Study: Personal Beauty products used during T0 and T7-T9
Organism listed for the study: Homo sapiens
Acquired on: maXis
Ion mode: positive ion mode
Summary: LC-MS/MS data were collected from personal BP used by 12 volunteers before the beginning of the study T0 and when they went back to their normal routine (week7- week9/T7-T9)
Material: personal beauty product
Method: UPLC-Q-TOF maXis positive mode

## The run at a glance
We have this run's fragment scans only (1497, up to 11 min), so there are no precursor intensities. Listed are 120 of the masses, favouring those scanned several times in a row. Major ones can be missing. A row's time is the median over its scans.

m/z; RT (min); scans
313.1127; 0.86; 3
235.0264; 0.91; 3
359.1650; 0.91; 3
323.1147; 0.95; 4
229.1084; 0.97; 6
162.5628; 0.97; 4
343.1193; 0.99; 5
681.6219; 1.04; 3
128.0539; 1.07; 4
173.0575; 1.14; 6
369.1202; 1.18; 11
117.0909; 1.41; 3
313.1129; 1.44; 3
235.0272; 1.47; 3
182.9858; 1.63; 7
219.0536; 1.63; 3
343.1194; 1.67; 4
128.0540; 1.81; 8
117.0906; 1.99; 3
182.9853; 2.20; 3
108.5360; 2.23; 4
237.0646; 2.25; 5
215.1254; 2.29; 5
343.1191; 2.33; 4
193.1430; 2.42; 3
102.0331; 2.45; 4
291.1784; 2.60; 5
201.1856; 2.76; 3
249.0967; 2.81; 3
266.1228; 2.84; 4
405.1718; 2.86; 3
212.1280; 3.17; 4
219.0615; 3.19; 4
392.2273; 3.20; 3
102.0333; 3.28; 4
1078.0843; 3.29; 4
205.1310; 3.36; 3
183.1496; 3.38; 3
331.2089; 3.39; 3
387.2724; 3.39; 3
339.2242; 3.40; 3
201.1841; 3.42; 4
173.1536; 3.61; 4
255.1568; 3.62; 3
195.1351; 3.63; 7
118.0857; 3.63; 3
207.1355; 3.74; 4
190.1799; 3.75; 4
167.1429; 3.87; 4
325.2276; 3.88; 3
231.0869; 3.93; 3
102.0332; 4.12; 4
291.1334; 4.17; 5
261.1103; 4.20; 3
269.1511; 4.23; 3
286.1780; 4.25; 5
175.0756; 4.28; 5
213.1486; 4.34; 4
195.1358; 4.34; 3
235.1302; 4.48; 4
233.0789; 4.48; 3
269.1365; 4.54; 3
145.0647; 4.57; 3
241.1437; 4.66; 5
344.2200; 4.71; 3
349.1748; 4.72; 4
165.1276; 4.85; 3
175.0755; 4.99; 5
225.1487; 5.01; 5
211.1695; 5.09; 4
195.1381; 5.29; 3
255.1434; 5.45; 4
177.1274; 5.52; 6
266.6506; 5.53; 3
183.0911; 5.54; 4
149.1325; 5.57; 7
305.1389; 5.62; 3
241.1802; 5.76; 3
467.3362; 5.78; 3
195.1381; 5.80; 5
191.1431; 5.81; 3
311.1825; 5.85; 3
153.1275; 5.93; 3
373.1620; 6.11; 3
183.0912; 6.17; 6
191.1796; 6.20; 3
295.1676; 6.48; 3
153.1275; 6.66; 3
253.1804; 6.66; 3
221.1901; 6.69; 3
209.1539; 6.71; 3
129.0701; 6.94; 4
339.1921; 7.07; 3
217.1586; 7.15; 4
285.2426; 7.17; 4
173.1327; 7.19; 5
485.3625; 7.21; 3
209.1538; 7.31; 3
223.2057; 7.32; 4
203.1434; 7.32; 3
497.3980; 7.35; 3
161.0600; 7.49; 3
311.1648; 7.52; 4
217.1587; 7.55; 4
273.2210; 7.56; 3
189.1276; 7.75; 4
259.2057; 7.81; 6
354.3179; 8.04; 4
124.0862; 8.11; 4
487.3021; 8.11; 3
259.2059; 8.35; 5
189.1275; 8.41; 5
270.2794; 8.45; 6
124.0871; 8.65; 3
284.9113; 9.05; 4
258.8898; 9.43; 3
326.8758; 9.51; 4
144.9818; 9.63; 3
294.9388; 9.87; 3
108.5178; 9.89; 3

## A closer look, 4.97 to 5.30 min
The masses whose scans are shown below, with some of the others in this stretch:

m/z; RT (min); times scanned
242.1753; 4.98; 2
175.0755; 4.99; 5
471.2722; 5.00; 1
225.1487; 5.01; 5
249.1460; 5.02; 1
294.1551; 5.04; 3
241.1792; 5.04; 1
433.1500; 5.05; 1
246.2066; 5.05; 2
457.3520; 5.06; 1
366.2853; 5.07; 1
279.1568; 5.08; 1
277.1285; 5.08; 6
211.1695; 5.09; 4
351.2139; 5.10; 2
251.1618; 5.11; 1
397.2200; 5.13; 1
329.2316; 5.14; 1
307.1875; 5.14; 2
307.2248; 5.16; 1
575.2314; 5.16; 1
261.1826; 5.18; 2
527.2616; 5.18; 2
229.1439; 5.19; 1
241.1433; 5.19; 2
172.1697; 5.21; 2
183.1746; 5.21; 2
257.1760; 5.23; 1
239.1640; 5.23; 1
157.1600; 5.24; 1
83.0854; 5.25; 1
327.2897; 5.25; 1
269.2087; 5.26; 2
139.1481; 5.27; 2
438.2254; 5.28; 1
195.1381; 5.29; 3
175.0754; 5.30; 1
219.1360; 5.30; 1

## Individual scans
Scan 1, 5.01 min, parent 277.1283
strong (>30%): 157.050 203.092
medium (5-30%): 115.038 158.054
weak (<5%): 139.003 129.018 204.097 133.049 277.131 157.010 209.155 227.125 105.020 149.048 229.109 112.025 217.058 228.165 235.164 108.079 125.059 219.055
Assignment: Ion formula C12H21O7+; adduct and structure open. Confidence 0.99.
Peak formulas, by exact mass: 115.038 C5H7O3+ (loss of C7H14O4) | 129.018 C5H5O4+ (loss of C7H16O3) | 133.049 C5H9O4+ (loss of C7H12O3) | 157.050 C7H9O4+ (loss of C5H12O3) | 203.092 C9H15O5+ (loss of C3H6O2)

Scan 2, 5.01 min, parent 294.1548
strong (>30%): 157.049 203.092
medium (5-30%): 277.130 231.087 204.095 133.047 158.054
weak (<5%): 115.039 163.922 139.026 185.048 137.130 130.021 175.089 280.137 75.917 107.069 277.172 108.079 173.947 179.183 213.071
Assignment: Tentatively Triethyl citrate, CCOC(=O)CC(O)(CC(=O)OCC)C(=O)OCC or a related isomer (C12H20O7, [M+NH4]+). Confidence 0.63.
Chance of each structure for C12H20O7 [M+NH4]+: Triethyl citrate, CCOC(=O)CC(O)(CC(=O)OCC)C(=O)OCC 22% | CCOC(=O)C1OC(C)(OCC)OC1C(=O)OCC 12% | CCOC(=O)C(O)C1CCC(C(O)C(=O)OCC)O1 8% | triethyl 1-hydroxypropane-1,2,3-tricarboxylate, CCOC(=O)CC(C(=O)OCC)C(O)C(=O)OCC 7% | diethyl 3-hydroxy-3-(2-methoxyacetyl)pentanedioate, CCOC(=O)CC(O)(CC(=O)OCC)C(=O)COC 5% | other 46%
Peak formulas, by exact mass: 115.039 C5H7O3+ (loss of C7H17NO4) | 157.049 C7H9O4+ | 203.092 C9H15O5+ (loss of C3H9NO2) | 231.087 C10H15O6+ | 277.130 C12H21O7+ (loss of NH3)

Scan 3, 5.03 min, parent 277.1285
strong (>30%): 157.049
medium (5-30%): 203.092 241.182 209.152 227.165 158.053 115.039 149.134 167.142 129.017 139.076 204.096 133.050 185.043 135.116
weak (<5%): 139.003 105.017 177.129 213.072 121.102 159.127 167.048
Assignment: Tentatively Triethyl citrate, CCOC(=O)CC(O)(CC(=O)OCC)C(=O)OCC (C12H20O7, [M+H]+). Confidence 0.62. Class: Carboxylic acids and derivatives.
Chance of each structure for C12H20O7 [M+H]+: Triethyl citrate, CCOC(=O)CC(O)(CC(=O)OCC)C(=O)OCC 62% | other 38%
Peak formulas, by exact mass: 105.017 C3H5O4+ (loss of C9H16O3) | 115.039 C5H7O3+ (loss of C7H14O4) | 129.017 C5H5O4+ (loss of C7H16O3) | 133.050 C5H9O4+ (loss of C7H12O3) | 135.116 C10H15+ (loss of C2H6O7) | 139.076 C8H11O2+ (loss of C4H10O5) | 157.049 C7H9O4+ (loss of C5H12O3) | 203.092 C9H15O5+ (loss of C3H6O2)

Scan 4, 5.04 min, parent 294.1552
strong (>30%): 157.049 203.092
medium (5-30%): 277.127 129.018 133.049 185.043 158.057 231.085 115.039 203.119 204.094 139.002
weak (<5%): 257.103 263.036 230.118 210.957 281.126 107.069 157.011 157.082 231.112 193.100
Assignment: Tentatively Triethyl citrate, CCOC(=O)CC(O)(CC(=O)OCC)C(=O)OCC or a related isomer (C12H20O7, [M+NH4]+). Confidence 0.62.
Chance of each structure for C12H20O7 [M+NH4]+: Triethyl citrate, CCOC(=O)CC(O)(CC(=O)OCC)C(=O)OCC 22% | CCOC(=O)C1OC(C)(OCC)OC1C(=O)OCC 12% | CCOC(=O)C(O)C1CCC(C(O)C(=O)OCC)O1 8% | triethyl 1-hydroxypropane-1,2,3-tricarboxylate, CCOC(=O)CC(C(=O)OCC)C(O)C(=O)OCC 7% | diethyl 3-hydroxy-3-(2-methoxyacetyl)pentanedioate, CCOC(=O)CC(O)(CC(=O)OCC)C(=O)COC 5% | other 46%
Peak formulas, by exact mass: 115.039 C5H7O3+ (loss of C7H17NO4) | 129.018 C5H5O4+ | 133.049 C5H9O4+ (loss of C7H15NO3) | 157.049 C7H9O4+ | 203.092 C9H15O5+ (loss of C3H9NO2) | 231.085 C10H15O6+ | 277.127 C12H21O7+ (loss of NH3)

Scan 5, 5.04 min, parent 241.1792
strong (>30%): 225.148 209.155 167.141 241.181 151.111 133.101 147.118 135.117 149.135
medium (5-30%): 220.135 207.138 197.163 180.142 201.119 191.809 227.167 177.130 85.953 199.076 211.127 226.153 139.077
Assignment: By mass alone: 135.117 C10H15+.

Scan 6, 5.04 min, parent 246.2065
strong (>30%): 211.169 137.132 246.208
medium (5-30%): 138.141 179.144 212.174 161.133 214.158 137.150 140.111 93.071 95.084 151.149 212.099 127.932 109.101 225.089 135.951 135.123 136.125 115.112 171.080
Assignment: Best ion formula, uncertain: C13H28NO3+. Confidence 0.58.
Peak formulas, by exact mass: 93.071 C7H9+ | 95.084 C7H11+ | 109.101 C8H13+ | 115.112 C7H15O+ (loss of C6H13NO2) | 137.132 C10H17+ | 151.149 C11H19+ | 161.133 C12H17+ | 179.144 C12H19O+ | 211.169 C13H23O2+ (loss of H2O + NH3) | 246.208 C13H28NO3+ precursor

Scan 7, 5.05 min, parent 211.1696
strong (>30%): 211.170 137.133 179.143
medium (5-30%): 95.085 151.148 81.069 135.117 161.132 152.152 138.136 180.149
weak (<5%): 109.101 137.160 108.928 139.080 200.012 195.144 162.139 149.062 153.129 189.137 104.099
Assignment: Ion formula C13H23O2+; adduct and structure open. Confidence 0.99.
Peak formulas, by exact mass: 81.069 C6H9+ (loss of C7H14O2) | 95.085 C7H11+ (loss of C6H12O2) | 109.101 C8H13+ (loss of C5H10O2) | 135.117 C10H15+ (loss of C3H8O2) | 137.133 C10H17+ (loss of C3H6O2) | 151.148 C11H19+ (loss of C2H4O2) | 161.132 C12H17+ | 179.143 C12H19O+ (loss of CH4O) | 211.170 C13H23O2+ precursor

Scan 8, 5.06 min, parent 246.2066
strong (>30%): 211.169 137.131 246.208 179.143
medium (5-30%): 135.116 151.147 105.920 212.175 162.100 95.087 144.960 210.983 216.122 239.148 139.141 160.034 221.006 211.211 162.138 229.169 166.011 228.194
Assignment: Best ion formula, uncertain: C13H28NO3+. Confidence 0.79.
Peak formulas, by exact mass: 135.116 C10H15+ | 137.131 C10H17+ | 151.147 C11H19+ | 179.143 C12H19O+ | 211.169 C13H23O2+ (loss of H2O + NH3) | 246.208 C13H28NO3+ precursor

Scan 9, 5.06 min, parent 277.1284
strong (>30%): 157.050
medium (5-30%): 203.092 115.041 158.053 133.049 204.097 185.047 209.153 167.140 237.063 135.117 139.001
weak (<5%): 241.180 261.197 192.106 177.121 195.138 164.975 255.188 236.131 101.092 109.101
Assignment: Tentatively Triethyl citrate, CCOC(=O)CC(O)(CC(=O)OCC)C(=O)OCC (C12H20O7, [M+H]+). Confidence 0.57. Class: Carboxylic acids and derivatives.
Chance of each structure for C12H20O7 [M+H]+: Triethyl citrate, CCOC(=O)CC(O)(CC(=O)OCC)C(=O)OCC 57% | other 43%
Peak formulas, by exact mass: 133.049 C5H9O4+ (loss of C7H12O3) | 135.117 C10H15+ (loss of C2H6O7) | 157.050 C7H9O4+ (loss of C5H12O3) | 203.092 C9H15O5+ (loss of C3H6O2)

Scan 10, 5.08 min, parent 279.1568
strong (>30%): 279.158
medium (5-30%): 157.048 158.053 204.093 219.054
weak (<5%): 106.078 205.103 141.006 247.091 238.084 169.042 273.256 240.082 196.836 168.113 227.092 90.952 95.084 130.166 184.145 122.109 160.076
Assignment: Best ion formula, uncertain: C14H24NaO4+. Another ion of the same compound would help confirm this.

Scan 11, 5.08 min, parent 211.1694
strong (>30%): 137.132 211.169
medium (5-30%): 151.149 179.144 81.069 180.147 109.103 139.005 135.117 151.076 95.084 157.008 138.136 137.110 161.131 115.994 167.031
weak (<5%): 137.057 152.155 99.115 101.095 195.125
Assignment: Ion formula C13H23O2+; adduct and structure open. Confidence 0.99.
Chance of each structure for C13H22O2 [M+H]+: 1,5-Dimethyl-1-vinylhex-4-enyl propionate, C=CC(C)(CCC=C(C)C)OC(=O)CC 9% | Terpinyl propionate, CCC(=O)OC(C)(C)C1CC=C(C)CC1 7% | other 84%
Peak formulas, by exact mass: 81.069 C6H9+ (loss of C7H14O2) | 99.115 C7H15+ (loss of C6H8O2) | 101.095 C6H13O+ (loss of C7H10O) | 135.117 C10H15+ (loss of C3H8O2) | 137.132 C10H17+ (loss of C3H6O2) | 151.149 C11H19+ (loss of C2H4O2) | 161.131 C12H17+ | 179.144 C12H19O+ (loss of CH4O) | 211.169 C13H23O2+ precursor

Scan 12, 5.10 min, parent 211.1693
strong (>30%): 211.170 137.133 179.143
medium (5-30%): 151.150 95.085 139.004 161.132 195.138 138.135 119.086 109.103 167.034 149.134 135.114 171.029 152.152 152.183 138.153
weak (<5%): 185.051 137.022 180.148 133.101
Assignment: Ion formula C13H23O2+; adduct and structure open. Confidence 0.99.
Peak formulas, by exact mass: 95.085 C7H11+ (loss of C6H12O2) | 109.103 C8H13+ (loss of C5H10O2) | 133.101 C10H13+ | 137.133 C10H17+ (loss of C3H6O2) | 149.134 C11H17+ (loss of C2H6O2) | 161.132 C12H17+ | 179.143 C12H19O+ (loss of CH4O) | 195.138 C12H19O2+ (loss of CH4) | 211.170 C13H23O2+ precursor

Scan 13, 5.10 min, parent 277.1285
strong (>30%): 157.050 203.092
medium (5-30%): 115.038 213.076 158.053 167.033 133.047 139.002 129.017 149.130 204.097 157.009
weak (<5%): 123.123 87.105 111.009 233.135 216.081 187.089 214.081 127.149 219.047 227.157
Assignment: Tentatively Triethyl citrate, CCOC(=O)CC(O)(CC(=O)OCC)C(=O)OCC (C12H20O7, [M+H]+). Confidence 0.62. Class: Carboxylic acids and derivatives.
Chance of each structure for C12H20O7 [M+H]+: Triethyl citrate, CCOC(=O)CC(O)(CC(=O)OCC)C(=O)OCC 62% | other 38%
Peak formulas, by exact mass: 111.009 C5H3O3+ | 115.038 C5H7O3+ (loss of C7H14O4) | 129.017 C5H5O4+ (loss of C7H16O3) | 157.050 C7H9O4+ (loss of C5H12O3) | 203.092 C9H15O5+ (loss of C3H6O2) | 213.076 C10H13O5+

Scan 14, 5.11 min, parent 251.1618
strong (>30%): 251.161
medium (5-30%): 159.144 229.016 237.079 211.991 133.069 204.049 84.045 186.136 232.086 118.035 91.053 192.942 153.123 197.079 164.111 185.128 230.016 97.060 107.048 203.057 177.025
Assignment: Best ion formula, uncertain: C13H24NaO3+. Another ion of the same compound would help confirm this. Some main peaks are unassigned, so the spectrum may be mixed.

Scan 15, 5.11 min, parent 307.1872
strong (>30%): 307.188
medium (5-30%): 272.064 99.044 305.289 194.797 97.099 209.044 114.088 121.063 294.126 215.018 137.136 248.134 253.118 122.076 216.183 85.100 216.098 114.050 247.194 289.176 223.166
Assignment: Mass differences fit H2O to 289.176. By mass alone: 85.100 C6H13+.

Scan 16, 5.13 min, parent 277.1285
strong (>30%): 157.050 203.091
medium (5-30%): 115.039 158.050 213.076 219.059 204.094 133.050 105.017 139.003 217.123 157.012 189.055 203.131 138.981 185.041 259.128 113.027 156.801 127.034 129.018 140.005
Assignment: Tentatively Triethyl citrate, CCOC(=O)CC(O)(CC(=O)OCC)C(=O)OCC (C12H20O7, [M+H]+). Confidence 0.62.
Chance of each structure for C12H20O7 [M+H]+: Triethyl citrate, CCOC(=O)CC(O)(CC(=O)OCC)C(=O)OCC 62% | other 38%
Peak formulas, by exact mass: 105.017 C3H5O4+ (loss of C9H16O3) | 115.039 C5H7O3+ (loss of C7H14O4) | 129.018 C5H5O4+ (loss of C7H16O3) | 133.050 C5H9O4+ (loss of C7H12O3) | 157.050 C7H9O4+ (loss of C5H12O3) | 189.055 C11H9O3+ | 203.091 C9H15O5+ (loss of C3H6O2) | 213.076 C10H13O5+

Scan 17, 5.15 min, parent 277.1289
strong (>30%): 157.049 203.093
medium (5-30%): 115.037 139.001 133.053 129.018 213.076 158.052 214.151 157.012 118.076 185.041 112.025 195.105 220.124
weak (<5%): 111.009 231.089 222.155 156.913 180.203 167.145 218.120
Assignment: Tentatively Triethyl citrate, CCOC(=O)CC(O)(CC(=O)OCC)C(=O)OCC (C12H20O7, [M+H]+). Confidence 0.62. Class: Carboxylic acids and derivatives.
Chance of each structure for C12H20O7 [M+H]+: Triethyl citrate, CCOC(=O)CC(O)(CC(=O)OCC)C(=O)OCC 62% | other 38%
Peak formulas, by exact mass: 111.009 C5H3O3+ | 129.018 C5H5O4+ (loss of C7H16O3) | 157.049 C7H9O4+ (loss of C5H12O3) | 203.093 C9H15O5+ (loss of C3H6O2) | 213.076 C10H13O5+

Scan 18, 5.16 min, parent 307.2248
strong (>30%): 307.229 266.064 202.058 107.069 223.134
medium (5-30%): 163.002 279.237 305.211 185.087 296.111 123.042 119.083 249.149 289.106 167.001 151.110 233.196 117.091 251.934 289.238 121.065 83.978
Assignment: Best ion formula, uncertain: C19H31O3+. The call may need more than this one scan.

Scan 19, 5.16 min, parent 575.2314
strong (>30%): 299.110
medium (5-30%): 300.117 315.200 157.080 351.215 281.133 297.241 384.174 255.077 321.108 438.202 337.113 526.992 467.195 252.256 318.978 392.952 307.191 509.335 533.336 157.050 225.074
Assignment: Tentatively Triethyl citrate, CCOC(=O)CC(O)(CC(=O)OCC)C(=O)OCC (C12H20O7, [2M+Na]+). Confidence 0.58. Class: Carboxylic acids and derivatives. Another ion of the same compound would help confirm this.
Peak formulas, by exact mass: 157.050 C7H9O4+ | 307.191 C18H27O4+

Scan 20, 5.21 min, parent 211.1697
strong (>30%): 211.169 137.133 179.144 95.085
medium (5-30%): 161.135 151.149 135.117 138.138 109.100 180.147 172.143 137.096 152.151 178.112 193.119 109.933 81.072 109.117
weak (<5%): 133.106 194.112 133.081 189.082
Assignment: Ion formula C13H23O2+; adduct and structure open. Confidence 1.00.
Chance of each structure for C13H22O2 [M+H]+: 1,5-Dimethyl-1-vinylhex-4-enyl propionate, C=CC(C)(CCC=C(C)C)OC(=O)CC 9% | Bornyl propanoate, CCC(=O)OC1CC2CCC1(C)C2(C)C 7% | (1-methyl-4-prop-1-en-2-ylcyclohexyl) propanoate, C=C(C)C1CCC(C)(OC(=O)CC)CC1 7% | methyl (5E)-7-methyl-4-propan-2-ylocta-5,7-dienoate, C=C(C)C=CC(CCC(=O)OC)C(C)C 3% | other 74%
Peak formulas, by exact mass: 95.085 C7H11+ (loss of C6H12O2) | 109.100 C8H13+ (loss of C5H10O2) | 135.117 C10H15+ (loss of C3H8O2) | 137.096 C9H13O+ (loss of C4H10O) | 137.133 C10H17+ (loss of C3H6O2) | 151.149 C11H19+ (loss of C2H4O2) | 179.144 C12H19O+ (loss of CH4O) | 211.169 C13H23O2+ precursor

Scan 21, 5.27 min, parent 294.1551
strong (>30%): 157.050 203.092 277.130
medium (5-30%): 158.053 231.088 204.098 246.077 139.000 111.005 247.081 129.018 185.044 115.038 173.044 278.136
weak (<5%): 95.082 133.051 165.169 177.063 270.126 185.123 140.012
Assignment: Tentatively Triethyl citrate, CCOC(=O)CC(O)(CC(=O)OCC)C(=O)OCC or a related isomer (C12H20O7, [M+NH4]+). Confidence 0.62.
Chance of each structure for C12H20O7 [M+NH4]+: Triethyl citrate, CCOC(=O)CC(O)(CC(=O)OCC)C(=O)OCC 22% | CCOC(=O)C1OC(C)(OCC)OC1C(=O)OCC 12% | CCOC(=O)C(O)C1CCC(C(O)C(=O)OCC)O1 8% | triethyl 1-hydroxypropane-1,2,3-tricarboxylate, CCOC(=O)CC(C(=O)OCC)C(O)C(=O)OCC 7% | diethyl 3-hydroxy-3-(2-methoxyacetyl)pentanedioate, CCOC(=O)CC(O)(CC(=O)OCC)C(=O)COC 5% | other 46%
Peak formulas, by exact mass: 115.038 C5H7O3+ (loss of C7H17NO4) | 129.018 C5H5O4+ | 157.050 C7H9O4+ | 203.092 C9H15O5+ (loss of C3H9NO2) | 277.130 C12H21O7+ (loss of NH3)

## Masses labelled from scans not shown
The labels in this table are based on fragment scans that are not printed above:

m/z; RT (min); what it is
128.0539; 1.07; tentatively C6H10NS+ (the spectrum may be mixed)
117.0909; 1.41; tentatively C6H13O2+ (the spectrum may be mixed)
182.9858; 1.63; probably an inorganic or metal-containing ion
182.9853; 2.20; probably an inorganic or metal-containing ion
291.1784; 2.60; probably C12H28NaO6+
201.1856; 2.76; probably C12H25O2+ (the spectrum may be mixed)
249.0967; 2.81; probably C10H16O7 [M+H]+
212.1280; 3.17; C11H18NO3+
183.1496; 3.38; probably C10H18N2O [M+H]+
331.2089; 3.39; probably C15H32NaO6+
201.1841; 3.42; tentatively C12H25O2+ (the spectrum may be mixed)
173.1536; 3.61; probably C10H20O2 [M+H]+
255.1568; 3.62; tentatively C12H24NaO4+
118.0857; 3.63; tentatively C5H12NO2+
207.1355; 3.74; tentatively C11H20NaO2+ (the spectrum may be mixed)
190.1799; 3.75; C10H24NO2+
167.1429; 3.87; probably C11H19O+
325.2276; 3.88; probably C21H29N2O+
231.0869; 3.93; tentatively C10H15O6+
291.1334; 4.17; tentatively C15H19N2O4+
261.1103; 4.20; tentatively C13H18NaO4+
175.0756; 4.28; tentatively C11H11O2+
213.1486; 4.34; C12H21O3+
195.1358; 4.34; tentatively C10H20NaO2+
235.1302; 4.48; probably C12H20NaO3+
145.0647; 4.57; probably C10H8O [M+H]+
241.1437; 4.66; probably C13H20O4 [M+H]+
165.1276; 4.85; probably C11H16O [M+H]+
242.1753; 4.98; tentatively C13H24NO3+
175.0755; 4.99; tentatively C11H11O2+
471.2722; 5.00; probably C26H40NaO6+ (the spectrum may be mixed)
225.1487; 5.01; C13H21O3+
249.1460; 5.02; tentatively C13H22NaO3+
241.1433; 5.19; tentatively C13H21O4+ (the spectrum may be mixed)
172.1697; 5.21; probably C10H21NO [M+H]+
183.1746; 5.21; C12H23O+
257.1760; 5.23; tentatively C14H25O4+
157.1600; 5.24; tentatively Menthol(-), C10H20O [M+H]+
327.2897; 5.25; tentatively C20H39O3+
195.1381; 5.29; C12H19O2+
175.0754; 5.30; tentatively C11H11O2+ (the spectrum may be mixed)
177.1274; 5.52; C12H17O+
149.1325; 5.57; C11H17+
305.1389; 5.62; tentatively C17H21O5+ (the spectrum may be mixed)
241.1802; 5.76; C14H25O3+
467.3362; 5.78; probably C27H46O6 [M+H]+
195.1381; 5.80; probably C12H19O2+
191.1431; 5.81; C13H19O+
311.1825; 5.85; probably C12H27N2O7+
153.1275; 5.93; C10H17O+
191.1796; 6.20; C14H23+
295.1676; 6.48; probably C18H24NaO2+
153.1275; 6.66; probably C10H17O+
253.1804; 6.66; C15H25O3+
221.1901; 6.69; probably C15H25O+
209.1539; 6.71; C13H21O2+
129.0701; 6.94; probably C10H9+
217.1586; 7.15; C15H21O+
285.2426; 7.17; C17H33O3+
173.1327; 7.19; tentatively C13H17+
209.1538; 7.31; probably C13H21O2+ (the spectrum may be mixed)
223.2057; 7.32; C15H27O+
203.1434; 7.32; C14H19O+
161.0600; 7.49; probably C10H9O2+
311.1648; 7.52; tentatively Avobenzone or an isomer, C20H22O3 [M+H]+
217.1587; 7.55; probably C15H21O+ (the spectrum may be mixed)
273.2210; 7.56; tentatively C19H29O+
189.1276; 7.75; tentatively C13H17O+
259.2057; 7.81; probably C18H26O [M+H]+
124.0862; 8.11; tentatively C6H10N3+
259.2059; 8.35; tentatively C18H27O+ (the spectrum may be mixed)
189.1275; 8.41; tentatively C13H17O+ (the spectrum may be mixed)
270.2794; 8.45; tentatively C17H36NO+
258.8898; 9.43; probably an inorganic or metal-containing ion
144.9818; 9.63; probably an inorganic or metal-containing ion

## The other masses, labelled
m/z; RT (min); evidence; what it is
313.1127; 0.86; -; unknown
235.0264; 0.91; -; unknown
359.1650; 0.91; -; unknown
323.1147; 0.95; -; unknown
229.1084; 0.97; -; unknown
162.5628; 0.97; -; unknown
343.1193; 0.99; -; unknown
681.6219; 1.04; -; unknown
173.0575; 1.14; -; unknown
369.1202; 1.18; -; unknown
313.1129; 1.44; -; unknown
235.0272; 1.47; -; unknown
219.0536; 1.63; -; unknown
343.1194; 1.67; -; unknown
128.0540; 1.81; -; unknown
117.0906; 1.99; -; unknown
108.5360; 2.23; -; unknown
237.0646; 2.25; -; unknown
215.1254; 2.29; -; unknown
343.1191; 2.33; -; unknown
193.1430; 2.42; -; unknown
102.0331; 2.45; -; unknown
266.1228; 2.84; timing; probably [M+NH4]+ of the molecule that gives 249.0967 (C10H16O7)
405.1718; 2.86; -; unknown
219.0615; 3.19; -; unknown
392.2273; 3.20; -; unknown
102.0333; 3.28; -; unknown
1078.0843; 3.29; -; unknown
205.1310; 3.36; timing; probably [M+Na]+ of the molecule that gives 183.1496 (C10H18N2O)
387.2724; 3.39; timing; probably [2M+Na]+ of the molecule that gives 183.1496 (C10H18N2O)
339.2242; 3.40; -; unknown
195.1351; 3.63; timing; probably [M+Na]+ of the molecule that gives 173.1536 (C10H20O2)
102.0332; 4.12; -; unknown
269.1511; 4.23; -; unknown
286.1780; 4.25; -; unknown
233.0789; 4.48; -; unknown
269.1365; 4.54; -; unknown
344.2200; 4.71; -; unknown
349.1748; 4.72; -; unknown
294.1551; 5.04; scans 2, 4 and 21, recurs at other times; tentatively Triethyl citrate or an isomer, C12H20O7 [M+NH4]+, usually a lab contaminant (perhaps background, or a peak's tail)
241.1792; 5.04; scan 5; unknown
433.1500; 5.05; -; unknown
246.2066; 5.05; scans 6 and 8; tentatively C13H28NO3+
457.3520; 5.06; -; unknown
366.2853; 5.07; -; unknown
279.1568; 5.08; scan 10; tentatively C14H24NaO4+
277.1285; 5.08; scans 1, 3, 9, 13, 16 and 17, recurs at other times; tentatively Triethyl citrate, C12H20O7 [M+H]+, usually a lab contaminant (perhaps background, or a peak's tail)
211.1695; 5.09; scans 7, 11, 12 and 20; C13H23O2+
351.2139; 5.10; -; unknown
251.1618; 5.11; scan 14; tentatively C13H24NaO3+ (the spectrum may be mixed)
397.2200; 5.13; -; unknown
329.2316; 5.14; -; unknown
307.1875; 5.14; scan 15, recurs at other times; unknown (perhaps background, or a peak's tail)
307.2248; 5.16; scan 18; tentatively C19H31O3+
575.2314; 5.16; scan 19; tentatively Triethyl citrate, C12H20O7 [2M+Na]+, usually a lab contaminant
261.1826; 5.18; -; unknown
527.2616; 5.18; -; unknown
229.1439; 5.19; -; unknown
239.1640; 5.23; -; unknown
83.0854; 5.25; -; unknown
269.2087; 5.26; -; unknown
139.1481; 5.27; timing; probably [M+H-H2O]+ of the molecule that gives 157.1600 (tentatively Menthol(-))
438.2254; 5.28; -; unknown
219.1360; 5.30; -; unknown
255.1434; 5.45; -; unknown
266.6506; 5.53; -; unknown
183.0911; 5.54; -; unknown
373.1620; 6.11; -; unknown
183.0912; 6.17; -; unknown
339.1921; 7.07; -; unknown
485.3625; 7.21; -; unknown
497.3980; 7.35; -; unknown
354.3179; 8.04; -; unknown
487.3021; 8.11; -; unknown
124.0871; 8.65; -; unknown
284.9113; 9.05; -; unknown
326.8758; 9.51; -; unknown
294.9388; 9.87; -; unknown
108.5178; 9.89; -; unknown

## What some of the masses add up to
- At 2.81 min, 2 masses probably come from one molecule, C10H16O7: 249.0967 [M+H]+ and 266.1228 [M+NH4]+.
- At 3.38 min, 3 masses probably come from one molecule, C10H18N2O: 183.1496 [M+H]+, 205.1310 [M+Na]+ and 387.2724 [2M+Na]+.
- At 3.61 min, 2 masses probably come from one molecule, C10H20O2: 173.1536 [M+H]+ and 195.1351 [M+Na]+.
- At 5.24 min, 2 masses probably come from one molecule, tentatively Menthol(-) (C10H20O): 157.1600 [M+H]+ and 139.1481 [M+H-H2O]+.